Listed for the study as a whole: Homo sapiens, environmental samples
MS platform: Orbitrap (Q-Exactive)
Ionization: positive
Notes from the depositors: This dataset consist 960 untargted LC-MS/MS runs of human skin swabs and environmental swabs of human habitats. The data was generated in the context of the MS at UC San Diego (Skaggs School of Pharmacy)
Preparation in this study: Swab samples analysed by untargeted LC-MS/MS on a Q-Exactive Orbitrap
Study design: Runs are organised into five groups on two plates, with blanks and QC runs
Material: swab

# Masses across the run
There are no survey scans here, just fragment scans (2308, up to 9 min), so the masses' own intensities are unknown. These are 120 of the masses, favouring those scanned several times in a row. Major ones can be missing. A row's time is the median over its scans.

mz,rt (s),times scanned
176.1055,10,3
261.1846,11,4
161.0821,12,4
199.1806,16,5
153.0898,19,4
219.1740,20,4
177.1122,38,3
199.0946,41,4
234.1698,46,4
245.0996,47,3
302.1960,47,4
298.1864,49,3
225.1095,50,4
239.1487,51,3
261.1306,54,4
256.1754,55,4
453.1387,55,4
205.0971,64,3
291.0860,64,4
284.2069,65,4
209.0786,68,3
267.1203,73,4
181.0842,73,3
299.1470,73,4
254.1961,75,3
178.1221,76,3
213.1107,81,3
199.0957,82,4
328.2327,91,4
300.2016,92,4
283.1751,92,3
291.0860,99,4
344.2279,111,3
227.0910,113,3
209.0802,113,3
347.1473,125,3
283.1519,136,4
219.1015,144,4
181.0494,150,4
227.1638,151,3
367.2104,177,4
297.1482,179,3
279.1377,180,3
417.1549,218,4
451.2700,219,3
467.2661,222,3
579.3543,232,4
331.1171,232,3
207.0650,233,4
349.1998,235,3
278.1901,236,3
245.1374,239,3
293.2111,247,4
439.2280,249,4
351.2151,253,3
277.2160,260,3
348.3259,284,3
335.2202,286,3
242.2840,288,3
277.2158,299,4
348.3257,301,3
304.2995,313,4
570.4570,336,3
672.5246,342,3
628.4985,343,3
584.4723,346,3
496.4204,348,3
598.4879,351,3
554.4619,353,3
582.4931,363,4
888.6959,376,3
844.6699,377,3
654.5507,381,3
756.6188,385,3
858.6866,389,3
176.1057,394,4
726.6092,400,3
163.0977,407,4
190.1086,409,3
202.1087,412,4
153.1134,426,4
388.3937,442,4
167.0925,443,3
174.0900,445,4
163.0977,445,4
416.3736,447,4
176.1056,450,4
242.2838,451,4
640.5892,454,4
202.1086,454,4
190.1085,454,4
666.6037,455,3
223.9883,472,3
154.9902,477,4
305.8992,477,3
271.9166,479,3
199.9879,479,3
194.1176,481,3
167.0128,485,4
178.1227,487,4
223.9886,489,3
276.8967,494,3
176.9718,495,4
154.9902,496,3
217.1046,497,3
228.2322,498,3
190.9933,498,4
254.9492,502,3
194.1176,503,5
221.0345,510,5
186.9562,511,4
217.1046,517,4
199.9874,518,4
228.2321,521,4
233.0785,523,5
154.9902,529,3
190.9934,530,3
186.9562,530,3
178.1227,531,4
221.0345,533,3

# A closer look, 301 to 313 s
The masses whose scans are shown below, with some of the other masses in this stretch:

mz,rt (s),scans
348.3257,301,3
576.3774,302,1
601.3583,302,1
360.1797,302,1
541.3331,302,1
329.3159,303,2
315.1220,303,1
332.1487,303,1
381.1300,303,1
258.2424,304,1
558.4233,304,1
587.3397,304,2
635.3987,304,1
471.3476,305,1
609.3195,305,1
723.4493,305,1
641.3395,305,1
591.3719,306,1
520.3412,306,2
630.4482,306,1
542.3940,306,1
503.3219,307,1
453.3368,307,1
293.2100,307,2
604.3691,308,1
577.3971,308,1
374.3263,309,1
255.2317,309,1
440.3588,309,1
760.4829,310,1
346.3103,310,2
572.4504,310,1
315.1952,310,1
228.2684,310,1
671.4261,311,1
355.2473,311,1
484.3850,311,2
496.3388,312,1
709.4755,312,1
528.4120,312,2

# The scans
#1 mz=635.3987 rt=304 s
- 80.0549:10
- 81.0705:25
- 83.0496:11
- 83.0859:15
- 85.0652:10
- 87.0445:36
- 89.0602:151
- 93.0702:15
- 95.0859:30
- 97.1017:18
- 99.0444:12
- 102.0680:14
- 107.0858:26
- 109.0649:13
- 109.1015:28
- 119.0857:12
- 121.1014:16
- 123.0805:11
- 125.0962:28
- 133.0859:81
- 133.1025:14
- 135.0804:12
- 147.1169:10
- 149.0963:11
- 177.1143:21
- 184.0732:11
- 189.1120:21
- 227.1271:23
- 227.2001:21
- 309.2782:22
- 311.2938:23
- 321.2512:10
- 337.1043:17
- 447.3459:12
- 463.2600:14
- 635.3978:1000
[M+Na]+ of C30H60O12; best candidate, uncertain: CCCCCCCCCC(=O)OCCOCCOCCOCCOCCOCCOCCOCCOCCOCCO. Another ion of the same compound would help confirm this.
Peaks: m/z 81.0705 C6H9+; m/z 83.0496 C5H7O+; m/z 83.0859 C6H11+; m/z 85.0652 C5H9O+; m/z 87.0445 C4H7O2+; m/z 89.0602 C4H9O2+; m/z 93.0702 C7H9+; m/z 95.0859 C7H11+; m/z 97.1017 C7H13+; m/z 99.0444 C5H7O2+; m/z 107.0858 C8H11+; m/z 109.0649 C7H9O+; m/z 109.1015 C8H13+; m/z 119.0857 C9H11+; m/z 121.1014 C9H13+; m/z 123.0805 C8H11O+; m/z 125.0962 C8H13O+; m/z 135.0804 C9H11O+; m/z 147.1169 C11H15+; m/z 149.0963 C10H13O+; m/z 189.1120 C9H17O4+; m/z 227.1271 C12H19O4+; m/z 227.2001 C14H27O2+; m/z 311.2938 C20H39O2+; m/z 447.3459 C28H47O4+; m/z 635.3978 precursor

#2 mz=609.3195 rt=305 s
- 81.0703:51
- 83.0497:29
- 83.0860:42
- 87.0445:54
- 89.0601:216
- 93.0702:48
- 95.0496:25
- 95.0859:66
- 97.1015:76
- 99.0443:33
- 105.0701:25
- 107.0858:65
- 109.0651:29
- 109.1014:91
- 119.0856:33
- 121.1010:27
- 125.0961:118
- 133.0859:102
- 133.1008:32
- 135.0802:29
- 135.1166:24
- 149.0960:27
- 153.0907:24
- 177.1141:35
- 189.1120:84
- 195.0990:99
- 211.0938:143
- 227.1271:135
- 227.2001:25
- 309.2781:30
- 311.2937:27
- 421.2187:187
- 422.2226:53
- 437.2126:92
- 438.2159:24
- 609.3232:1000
Small ions: 135.1166 C10H15+, 125.0961 C8H13O+, 121.1010 C9H13+, 119.0856 C9H11+, 109.1014 C8H13+, 109.0651 C7H9O+, 107.0858 C8H11+, 105.0701 C8H9+, 99.0443 C5H7O2+, 97.1015 C7H13+, 95.0859 C7H11+, 95.0496 C6H7O+, 93.0702 C7H9+, 89.0601 C4H9O2+, 87.0445 C4H7O2+, 83.0860 C6H11+, 83.0497 C5H7O+, 81.0703 C6H9+. Commonly read as 89.0601 (polyethylene glycol unit), though other structures fit.

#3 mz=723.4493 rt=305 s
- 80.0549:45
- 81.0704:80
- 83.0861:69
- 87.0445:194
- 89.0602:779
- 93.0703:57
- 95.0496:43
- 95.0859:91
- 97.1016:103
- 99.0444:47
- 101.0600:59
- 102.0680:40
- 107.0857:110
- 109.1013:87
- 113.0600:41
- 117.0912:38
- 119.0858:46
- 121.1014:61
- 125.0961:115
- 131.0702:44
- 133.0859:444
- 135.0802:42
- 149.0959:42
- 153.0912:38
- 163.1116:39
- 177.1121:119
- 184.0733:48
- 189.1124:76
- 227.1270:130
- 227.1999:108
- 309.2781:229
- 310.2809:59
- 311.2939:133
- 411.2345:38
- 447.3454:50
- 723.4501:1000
Best ion formula, uncertain: C39H64NO11+. What was isolated is the M+1 isotope of that ion.

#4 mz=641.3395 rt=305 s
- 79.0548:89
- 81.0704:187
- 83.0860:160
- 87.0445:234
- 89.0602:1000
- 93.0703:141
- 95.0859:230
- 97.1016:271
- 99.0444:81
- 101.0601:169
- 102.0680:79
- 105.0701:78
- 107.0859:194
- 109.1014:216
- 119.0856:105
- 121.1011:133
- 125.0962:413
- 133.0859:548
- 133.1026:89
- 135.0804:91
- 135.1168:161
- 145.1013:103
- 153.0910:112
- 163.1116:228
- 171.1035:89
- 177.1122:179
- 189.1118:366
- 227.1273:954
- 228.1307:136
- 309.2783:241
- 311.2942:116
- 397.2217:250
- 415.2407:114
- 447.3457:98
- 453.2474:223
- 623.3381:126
Small ions: 145.1013 C11H13+, 135.1168 C10H15+, 135.0804 C9H11O+, 125.0962 C8H13O+, 121.1011 C9H13+, 119.0856 C9H11+, 109.1014 C8H13+, 107.0859 C8H11+, 105.0701 C8H9+, 101.0601 C5H9O2+, 99.0444 C5H7O2+, 97.1016 C7H13+, 95.0859 C7H11+, 93.0703 C7H9+, 89.0602 C4H9O2+, 87.0445 C4H7O2+, 83.0860 C6H11+, 81.0704 C6H9+, 79.0548 C6H7+. Commonly read as 89.0602 (polyethylene glycol unit), though other structures fit.

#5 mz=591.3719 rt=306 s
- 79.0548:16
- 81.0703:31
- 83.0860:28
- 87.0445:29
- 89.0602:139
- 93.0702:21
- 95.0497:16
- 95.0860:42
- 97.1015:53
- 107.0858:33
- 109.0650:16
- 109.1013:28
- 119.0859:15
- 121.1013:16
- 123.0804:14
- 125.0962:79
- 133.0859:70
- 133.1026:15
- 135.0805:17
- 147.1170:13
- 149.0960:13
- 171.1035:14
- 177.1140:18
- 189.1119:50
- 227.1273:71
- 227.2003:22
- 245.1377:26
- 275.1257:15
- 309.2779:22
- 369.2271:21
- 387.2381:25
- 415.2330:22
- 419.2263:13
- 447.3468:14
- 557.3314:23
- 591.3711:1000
[M+Na]+ of C28H56O11; best candidate, uncertain: CCCCCCCCCC(=O)OCCOCCOCCOCCOCCOCCOCCOCCOCCO. Another ion of the same compound would help confirm this.
Peaks: m/z 79.0548 C6H7+; m/z 81.0703 C6H9+; m/z 83.0860 C6H11+; m/z 87.0445 C4H7O2+; m/z 89.0602 C4H9O2+; m/z 93.0702 C7H9+; m/z 95.0497 C6H7O+; m/z 95.0860 C7H11+; m/z 97.1015 C7H13+; m/z 107.0858 C8H11+; m/z 109.0650 C7H9O+; m/z 109.1013 C8H13+; m/z 119.0859 C9H11+; m/z 121.1013 C9H13+; m/z 123.0804 C8H11O+; m/z 125.0962 C8H13O+; m/z 135.0805 C9H11O+; m/z 147.1170 C11H15+; m/z 149.0960 C10H13O+; m/z 189.1119 C9H17O4+; m/z 227.1273 C12H19O4+; m/z 227.2003 C14H27O2+; m/z 245.1377 C12H21O5+; m/z 419.2263 C18H36NaO9+; m/z 591.3711 precursor

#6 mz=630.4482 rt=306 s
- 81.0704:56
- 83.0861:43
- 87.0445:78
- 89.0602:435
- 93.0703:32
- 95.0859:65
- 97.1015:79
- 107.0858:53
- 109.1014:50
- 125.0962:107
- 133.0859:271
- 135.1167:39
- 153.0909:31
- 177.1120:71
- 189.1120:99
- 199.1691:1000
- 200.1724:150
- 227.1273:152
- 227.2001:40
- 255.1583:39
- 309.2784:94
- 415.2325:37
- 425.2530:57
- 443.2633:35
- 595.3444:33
Ranked ion formulas (unconfirmed): C34H65NO7P+, score 0.54. The first would be C34H64NO7P as [M+H]+. Under C34H65NO7P+: fragments: 309.2784 C20H37O2+, 227.2001 C14H27O2+, 227.1273 C12H19O4+, 199.1691 C12H23O2+, 189.1120 C9H17O4+, 125.0962 C8H13O+, 109.1014 C8H13+, 107.0858 C8H11+, 97.1015 C7H13+, 95.0859 C7H11+, 87.0445 C4H7O2+, 83.0861 C6H11+, 81.0704 C6H9+.

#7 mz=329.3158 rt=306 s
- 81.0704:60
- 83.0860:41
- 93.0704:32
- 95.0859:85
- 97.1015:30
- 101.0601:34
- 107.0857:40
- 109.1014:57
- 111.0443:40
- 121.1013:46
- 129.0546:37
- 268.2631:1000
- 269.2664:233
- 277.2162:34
Tentatively N,N-dimethyl-3-(tetradecanoylamino)propan-1-amine oxide, CCCCCCCCCCCCCC(=O)NCCC[N+](C)(C)[O-] or a related isomer (C19H40N2O2, [M+H]+).
Peaks: m/z 81.0704 C6H9+; m/z 83.0860 C6H11+; m/z 95.0859 C7H11+; m/z 109.1014 C8H13+; m/z 111.0443 C6H7O2+; m/z 121.1013 C9H13+; m/z 268.2631 C17H34NO+ (C2H7NO lost)

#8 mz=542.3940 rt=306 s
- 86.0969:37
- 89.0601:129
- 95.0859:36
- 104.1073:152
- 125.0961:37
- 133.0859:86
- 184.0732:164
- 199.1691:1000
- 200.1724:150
Ranked ion formulas (unconfirmed): C32H52N3O4+, score 0.71. Under C32H52N3O4+: fragment formulas: 199.1691 C12H23O2+, 104.1073 C5H14NO+.

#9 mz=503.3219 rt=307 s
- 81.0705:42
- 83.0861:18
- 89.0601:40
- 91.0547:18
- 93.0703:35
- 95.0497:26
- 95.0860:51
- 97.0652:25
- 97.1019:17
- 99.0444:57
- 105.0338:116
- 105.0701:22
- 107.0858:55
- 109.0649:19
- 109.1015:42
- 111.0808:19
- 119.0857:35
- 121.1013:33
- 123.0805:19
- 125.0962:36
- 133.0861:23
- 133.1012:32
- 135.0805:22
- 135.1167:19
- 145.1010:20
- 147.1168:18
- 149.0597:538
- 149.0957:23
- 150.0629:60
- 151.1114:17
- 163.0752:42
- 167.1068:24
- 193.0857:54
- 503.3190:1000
Small ions: 125.0962 C8H13O+, 121.1013 C9H13+, 119.0857 C9H11+, 109.1015 C8H13+, 107.0858 C8H11+, 99.0444 C5H7O2+, 95.0860 C7H11+, 93.0703 C7H9+, 89.0601 C4H9O2+, 81.0705 C6H9+.

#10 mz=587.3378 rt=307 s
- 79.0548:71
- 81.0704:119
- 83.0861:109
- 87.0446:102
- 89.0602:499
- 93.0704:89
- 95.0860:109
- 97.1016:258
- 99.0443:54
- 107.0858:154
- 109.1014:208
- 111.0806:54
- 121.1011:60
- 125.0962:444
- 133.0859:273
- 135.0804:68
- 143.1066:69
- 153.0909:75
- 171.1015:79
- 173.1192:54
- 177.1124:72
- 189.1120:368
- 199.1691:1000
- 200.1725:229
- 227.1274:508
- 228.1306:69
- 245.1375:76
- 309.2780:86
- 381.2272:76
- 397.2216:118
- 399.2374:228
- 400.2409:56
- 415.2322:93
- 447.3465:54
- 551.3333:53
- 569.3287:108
Ranked ion formulas (unconfirmed): C28H52NaO11+, score 0.24. Losses from the precursor: H2O to 569.3287. Small ions: 125.0962 C8H13O+, 121.1011 C9H13+, 111.0806 C7H11O+, 109.1014 C8H13+, 107.0858 C8H11+, 99.0443 C5H7O2+, 97.1016 C7H13+, 95.0860 C7H11+, 93.0704 C7H9+, 89.0602 C4H9O2+, 87.0446 C4H7O2+, 83.0861 C6H11+, 81.0704 C6H9+, 79.0548 C6H7+. Commonly read as 89.0602 (polyethylene glycol unit), though other structures fit.

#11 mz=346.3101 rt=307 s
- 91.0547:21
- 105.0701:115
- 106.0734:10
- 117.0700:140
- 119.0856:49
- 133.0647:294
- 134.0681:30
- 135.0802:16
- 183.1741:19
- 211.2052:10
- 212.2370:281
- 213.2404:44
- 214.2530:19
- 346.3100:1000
Likely formula C23H40NO ([M]+, ion C23H40NO+).
Structure candidates for C23H40NO [M]+, most likely first: CCCCCCCCCCCC[N+](C)(C)Cc1ccc(C(C)=O)cc1 (in silico) (18%); none of these (82%)
Peaks: m/z 91.0547 C7H7+; m/z 105.0701 C8H9+; m/z 117.0700 C9H9+; m/z 119.0856 C9H11+; m/z 133.0647 C9H9O+; m/z 135.0802 C9H11O+; m/z 183.1741 C12H23O+; m/z 212.2370 C14H30N+; m/z 214.2530 C14H32N+; m/z 346.3100 precursor

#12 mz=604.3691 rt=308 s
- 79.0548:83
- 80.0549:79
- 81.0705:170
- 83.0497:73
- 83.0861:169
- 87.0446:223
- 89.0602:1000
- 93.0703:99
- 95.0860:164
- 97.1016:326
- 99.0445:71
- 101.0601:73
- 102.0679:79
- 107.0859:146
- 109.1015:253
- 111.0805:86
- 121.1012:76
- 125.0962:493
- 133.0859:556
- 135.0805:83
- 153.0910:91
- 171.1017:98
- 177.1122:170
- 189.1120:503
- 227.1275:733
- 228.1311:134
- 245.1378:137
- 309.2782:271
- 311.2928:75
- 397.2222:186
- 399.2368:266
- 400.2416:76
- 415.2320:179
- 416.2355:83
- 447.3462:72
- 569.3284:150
Best ion formula, uncertain: C30H54NO11+.
Peaks: m/z 79.0548 C6H7+; m/z 81.0705 C6H9+; m/z 83.0497 C5H7O+; m/z 83.0861 C6H11+; m/z 87.0446 C4H7O2+; m/z 89.0602 C4H9O2+; m/z 93.0703 C7H9+; m/z 95.0860 C7H11+; m/z 97.1016 C7H13+; m/z 99.0445 C5H7O2+; m/z 101.0601 C5H9O2+; m/z 107.0859 C8H11+; m/z 109.1015 C8H13+; m/z 111.0805 C7H11O+; m/z 121.1012 C9H13+; m/z 125.0962 C8H13O+; m/z 135.0805 C9H11O+; m/z 153.0910 C9H13O2+; m/z 171.1017 C9H15O3+; m/z 177.1122 C8H17O4+; m/z 189.1120 C9H17O4+; m/z 227.1275 C12H19O4+; m/z 245.1378 C12H21O5+; m/z 309.2782 C20H37O2+; m/z 397.2222 C21H33O7+; m/z 399.2368 C21H35O7+; m/z 415.2320 C21H35O8+; m/z 447.3462 C28H47O4+

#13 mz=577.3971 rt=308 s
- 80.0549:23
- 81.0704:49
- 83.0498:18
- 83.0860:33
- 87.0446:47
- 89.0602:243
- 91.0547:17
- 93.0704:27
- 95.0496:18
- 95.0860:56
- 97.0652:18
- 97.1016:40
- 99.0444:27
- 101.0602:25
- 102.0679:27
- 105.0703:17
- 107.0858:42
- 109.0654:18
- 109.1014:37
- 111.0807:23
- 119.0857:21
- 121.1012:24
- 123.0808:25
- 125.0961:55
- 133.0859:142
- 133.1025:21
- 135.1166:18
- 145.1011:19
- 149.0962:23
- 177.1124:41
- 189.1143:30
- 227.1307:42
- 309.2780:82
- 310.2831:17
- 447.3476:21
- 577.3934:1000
Comes out with scan 1, and together they fit one molecule, C30H60O12, as [M+Na]+ there and [M+H-2H2O]+ here. Going by this scan only: Small ions: 149.0962 C10H13O+, 145.1011 C11H13+, 135.1166 C10H15+, 125.0961 C8H13O+, 123.0808 C8H11O+, 121.1012 C9H13+, 119.0857 C9H11+, 111.0807 C7H11O+, 109.1014 C8H13+, 109.0654 C7H9O+, 107.0858 C8H11+, 105.0703 C8H9+, 101.0602 C5H9O2+, 99.0444 C5H7O2+, 97.1016 C7H13+, 97.0652 C6H9O+, 95.0860 C7H11+, 95.0496 C6H7O+, 93.0704 C7H9+, 91.0547 C7H7+, 89.0602 C4H9O2+, 87.0446 C4H7O2+, 83.0860 C6H11+, 83.0498 C5H7O+, 81.0704 C6H9+. Commonly read as 89.0602 (polyethylene glycol unit), though other structures fit.

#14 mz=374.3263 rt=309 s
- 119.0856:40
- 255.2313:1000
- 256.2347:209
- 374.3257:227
Likely bis(2-hydroxyethyl)-methyl-(2-tetradecanoyloxyethyl)azanium, CCCCCCCCCCCCCC(=O)OCC[N+](C)(CCO)CCO or a close isomer (C21H44NO4, [M]+).
Peaks: m/z 119.0856 C9H11+; m/z 255.2313 C16H31O2+; m/z 374.3257 precursor

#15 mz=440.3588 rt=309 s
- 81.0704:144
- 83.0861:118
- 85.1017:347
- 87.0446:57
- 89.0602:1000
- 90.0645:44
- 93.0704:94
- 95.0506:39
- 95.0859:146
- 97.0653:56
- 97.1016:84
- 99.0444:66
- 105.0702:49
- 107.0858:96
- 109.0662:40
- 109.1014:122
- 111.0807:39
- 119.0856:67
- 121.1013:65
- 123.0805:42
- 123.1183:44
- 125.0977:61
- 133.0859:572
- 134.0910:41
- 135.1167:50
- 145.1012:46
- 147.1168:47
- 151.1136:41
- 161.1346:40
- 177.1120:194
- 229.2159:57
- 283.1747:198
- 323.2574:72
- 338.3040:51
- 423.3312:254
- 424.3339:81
Likely formula C22H46O7 ([M+NH4]+, ion C22H50NO7+).
Structure candidates for C22H46O7 [M+NH4]+, most likely first: CCCCCCCCCCOCCOCCOCCOCCOCCOCCO (44%); CC(C)CCCCCCCOCCOCCOCCOCCOCCOCCO (5%); none of these (51%)
Peaks: m/z 81.0704 C6H9+; m/z 83.0861 C6H11+; m/z 85.1017 C6H13+; m/z 87.0446 C4H7O2+; m/z 89.0602 C4H9O2+; m/z 93.0704 C7H9+; m/z 95.0859 C7H11+; m/z 97.0653 C6H9O+; m/z 97.1016 C7H13+; m/z 99.0444 C5H7O2+; m/z 105.0702 C8H9+; m/z 107.0858 C8H11+; m/z 109.1014 C8H13+; m/z 119.0856 C9H11+; m/z 121.1013 C9H13+; m/z 123.0805 C8H11O+; m/z 135.1167 C10H15+; m/z 145.1012 C11H13+; m/z 147.1168 C11H15+; m/z 177.1120 C8H17O4+; m/z 229.2159 C14H29O2+; m/z 283.1747 C12H27O7+; m/z 323.2574 C20H35O3+; m/z 423.3312 C22H47O7+ (NH3 lost)

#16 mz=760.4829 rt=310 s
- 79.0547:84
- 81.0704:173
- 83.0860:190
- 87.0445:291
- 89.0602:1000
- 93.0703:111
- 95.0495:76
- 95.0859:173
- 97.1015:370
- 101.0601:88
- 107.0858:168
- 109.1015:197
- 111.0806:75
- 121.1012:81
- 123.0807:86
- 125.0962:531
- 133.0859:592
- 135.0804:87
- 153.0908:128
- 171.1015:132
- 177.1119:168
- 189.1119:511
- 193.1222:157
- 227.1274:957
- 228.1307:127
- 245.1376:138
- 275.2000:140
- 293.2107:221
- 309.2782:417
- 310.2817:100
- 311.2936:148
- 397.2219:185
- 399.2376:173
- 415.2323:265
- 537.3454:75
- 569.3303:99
Likely formula C39H66O13 ([M+NH4]+, ion C39H70NO13+).
Peaks: m/z 79.0547 C6H7+; m/z 81.0704 C6H9+; m/z 83.0860 C6H11+; m/z 87.0445 C4H7O2+; m/z 89.0602 C4H9O2+; m/z 93.0703 C7H9+; m/z 95.0495 C6H7O+; m/z 95.0859 C7H11+; m/z 97.1015 C7H13+; m/z 101.0601 C5H9O2+; m/z 107.0858 C8H11+; m/z 109.1015 C8H13+; m/z 111.0806 C7H11O+; m/z 121.1012 C9H13+; m/z 123.0807 C8H11O+; m/z 125.0962 C8H13O+; m/z 135.0804 C9H11O+; m/z 153.0908 C9H13O2+; m/z 171.1015 C9H15O3+; m/z 177.1119 C8H17O4+; m/z 189.1119 C9H17O4+; m/z 193.1222 C12H17O2+; m/z 227.1274 C12H19O4+; m/z 245.1376 C12H21O5+; m/z 275.2000 C18H27O2+; m/z 293.2107 C18H29O3+; m/z 309.2782 C20H37O2+; m/z 311.2936 C20H39O2+; m/z 397.2219 C21H33O7+; m/z 399.2376 C21H35O7+; m/z 415.2323 C21H35O8+; m/z 569.3303 C30H49O10+

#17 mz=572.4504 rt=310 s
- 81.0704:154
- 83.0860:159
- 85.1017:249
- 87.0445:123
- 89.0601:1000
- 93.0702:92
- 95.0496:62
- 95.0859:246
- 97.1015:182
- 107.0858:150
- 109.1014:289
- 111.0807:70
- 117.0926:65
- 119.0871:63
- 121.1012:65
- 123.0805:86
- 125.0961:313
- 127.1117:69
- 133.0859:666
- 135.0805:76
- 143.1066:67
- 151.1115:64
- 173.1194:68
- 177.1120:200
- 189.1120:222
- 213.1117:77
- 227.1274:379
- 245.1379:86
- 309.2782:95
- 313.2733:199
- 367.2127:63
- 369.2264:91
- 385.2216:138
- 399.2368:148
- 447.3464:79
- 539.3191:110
Ranked ion formulas (unconfirmed): C32H62NO7+, score 0.45. Small ions: 135.0805 C9H11O+, 127.1117 C8H15O+, 125.0961 C8H13O+, 123.0805 C8H11O+, 121.1012 C9H13+, 111.0807 C7H11O+, 109.1014 C8H13+, 107.0858 C8H11+, 97.1015 C7H13+, 95.0859 C7H11+, 95.0496 C6H7O+, 93.0702 C7H9+, 89.0601 C4H9O2+, 87.0445 C4H7O2+, 85.1017 C6H13+, 83.0860 C6H11+, 81.0704 C6H9+. Commonly read as 89.0601 (polyethylene glycol unit), though other structures fit.

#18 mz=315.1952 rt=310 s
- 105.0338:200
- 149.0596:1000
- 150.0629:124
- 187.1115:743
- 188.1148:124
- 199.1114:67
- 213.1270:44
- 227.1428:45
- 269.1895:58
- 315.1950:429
Composition C20H27O3+; not identified further. Likely class: Prenol lipids.
Peaks: m/z 105.0338 C7H5O+; m/z 149.0596 C9H9O2+; m/z 187.1115 C13H15O+; m/z 199.1114 C14H15O+; m/z 213.1270 C15H17O+; m/z 227.1428 C16H19O+ (C4H8O2 lost); m/z 269.1895 C19H25O+ (CH2O2 lost); m/z 315.1950 precursor

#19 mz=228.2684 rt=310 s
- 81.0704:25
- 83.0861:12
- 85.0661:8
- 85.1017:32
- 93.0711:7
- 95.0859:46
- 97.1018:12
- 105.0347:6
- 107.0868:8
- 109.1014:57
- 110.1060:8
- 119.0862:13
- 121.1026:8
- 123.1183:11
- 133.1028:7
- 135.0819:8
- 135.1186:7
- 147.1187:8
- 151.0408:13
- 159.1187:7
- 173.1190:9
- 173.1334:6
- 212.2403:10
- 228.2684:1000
Composition C15H34N+; not identified further.

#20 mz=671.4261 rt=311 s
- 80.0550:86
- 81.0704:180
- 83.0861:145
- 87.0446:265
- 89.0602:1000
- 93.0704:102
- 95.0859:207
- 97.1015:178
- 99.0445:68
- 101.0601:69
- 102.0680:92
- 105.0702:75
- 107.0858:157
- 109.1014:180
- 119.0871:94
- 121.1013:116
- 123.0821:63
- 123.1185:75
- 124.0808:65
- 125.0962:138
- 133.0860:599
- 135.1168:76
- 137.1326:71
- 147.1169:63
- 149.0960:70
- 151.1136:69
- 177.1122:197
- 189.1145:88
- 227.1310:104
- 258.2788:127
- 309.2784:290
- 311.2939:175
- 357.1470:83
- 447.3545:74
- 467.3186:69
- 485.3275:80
Ranked ion formulas (unconfirmed): C38H59N2O8+, score 0.12. Small ions: 147.1169 C11H15+, 137.1326 C10H17+, 135.1168 C10H15+, 125.0962 C8H13O+, 121.1013 C9H13+, 109.1014 C8H13+, 107.0858 C8H11+, 105.0702 C8H9+, 101.0601 C5H9O2+, 99.0445 C5H7O2+, 97.1015 C7H13+, 95.0859 C7H11+, 93.0704 C7H9+, 89.0602 C4H9O2+, 87.0446 C4H7O2+, 83.0861 C6H11+, 81.0704 C6H9+. Commonly read as 89.0602 (polyethylene glycol unit), though other structures fit.

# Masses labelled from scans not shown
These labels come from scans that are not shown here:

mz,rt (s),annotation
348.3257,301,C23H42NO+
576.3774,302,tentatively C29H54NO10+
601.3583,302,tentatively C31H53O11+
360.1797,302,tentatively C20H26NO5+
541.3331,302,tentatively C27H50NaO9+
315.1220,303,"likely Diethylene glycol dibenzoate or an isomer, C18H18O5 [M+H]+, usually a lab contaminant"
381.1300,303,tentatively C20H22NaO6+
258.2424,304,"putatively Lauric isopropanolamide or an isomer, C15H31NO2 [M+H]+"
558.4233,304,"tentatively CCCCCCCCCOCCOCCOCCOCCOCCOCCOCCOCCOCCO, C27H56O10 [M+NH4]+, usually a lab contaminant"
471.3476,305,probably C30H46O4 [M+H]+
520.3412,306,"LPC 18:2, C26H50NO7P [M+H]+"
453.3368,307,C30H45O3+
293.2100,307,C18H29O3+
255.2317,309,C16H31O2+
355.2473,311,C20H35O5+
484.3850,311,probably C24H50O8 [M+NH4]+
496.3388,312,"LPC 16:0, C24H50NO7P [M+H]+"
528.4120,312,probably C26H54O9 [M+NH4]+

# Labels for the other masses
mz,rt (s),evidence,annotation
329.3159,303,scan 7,"tentatively N,N-dimethyl-3-(tetradecanoylamino)propan-1-amine oxide or an isomer, C19H40N2O2 [M+H]+, usually a lab contaminant"
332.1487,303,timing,"probably [M+NH4]+ of the molecule that gives 315.1220 (likely Diethylene glycol dibenzoate or an isomer), usually a lab contaminant"
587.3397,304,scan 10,no label
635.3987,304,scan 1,"tentatively CCCCCCCCCC(=O)OCCOCCOCCOCCOCCOCCOCCOCCOCCOCCO, C30H60O12 [M+Na]+, usually a lab contaminant"
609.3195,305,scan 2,no label
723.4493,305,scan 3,perhaps an isotope peak of C39H64NO11+
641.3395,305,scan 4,no label
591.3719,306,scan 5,"tentatively CCCCCCCCCC(=O)OCCOCCOCCOCCOCCOCCOCCOCCOCCO, C28H56O11 [M+Na]+, usually a lab contaminant"
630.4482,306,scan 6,no label
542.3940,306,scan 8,no label
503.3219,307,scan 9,no label
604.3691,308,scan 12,tentatively C30H54NO11+
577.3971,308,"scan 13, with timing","probably [M+H-2H2O]+ of the molecule that gives 635.3987 (C30H60O12), usually a lab contaminant"
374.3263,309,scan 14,"likely bis(2-hydroxyethyl)-methyl-(2-tetradecanoyloxyethyl)azanium or an isomer, C21H44NO4 [M]+, usually a lab contaminant"
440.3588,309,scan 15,probably C22H46O7 [M+NH4]+
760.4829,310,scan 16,probably C39H66O13 [M+NH4]+
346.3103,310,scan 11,probably C23H40NO [M]+
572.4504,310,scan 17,no label
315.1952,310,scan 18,C20H27O3+
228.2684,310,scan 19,probably C15H34N+
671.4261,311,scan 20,no label
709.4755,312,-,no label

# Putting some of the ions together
- At 303 s, 2 masses probably come from one molecule, likely Diethylene glycol dibenzoate or an isomer (C18H18O5), usually a lab contaminant: 315.1220 [M+H]+ and 332.1487 [M+NH4]+.
- At 304 s, 2 masses probably come from one molecule, tentatively CCCCCCCCCC(=O)OCCOCCOCCOCCOCCOCCOCCOCCOCCOCCO (C30H60O12), usually a lab contaminant: 635.3987 [M+Na]+ and 577.3971 [M+H-2H2O]+.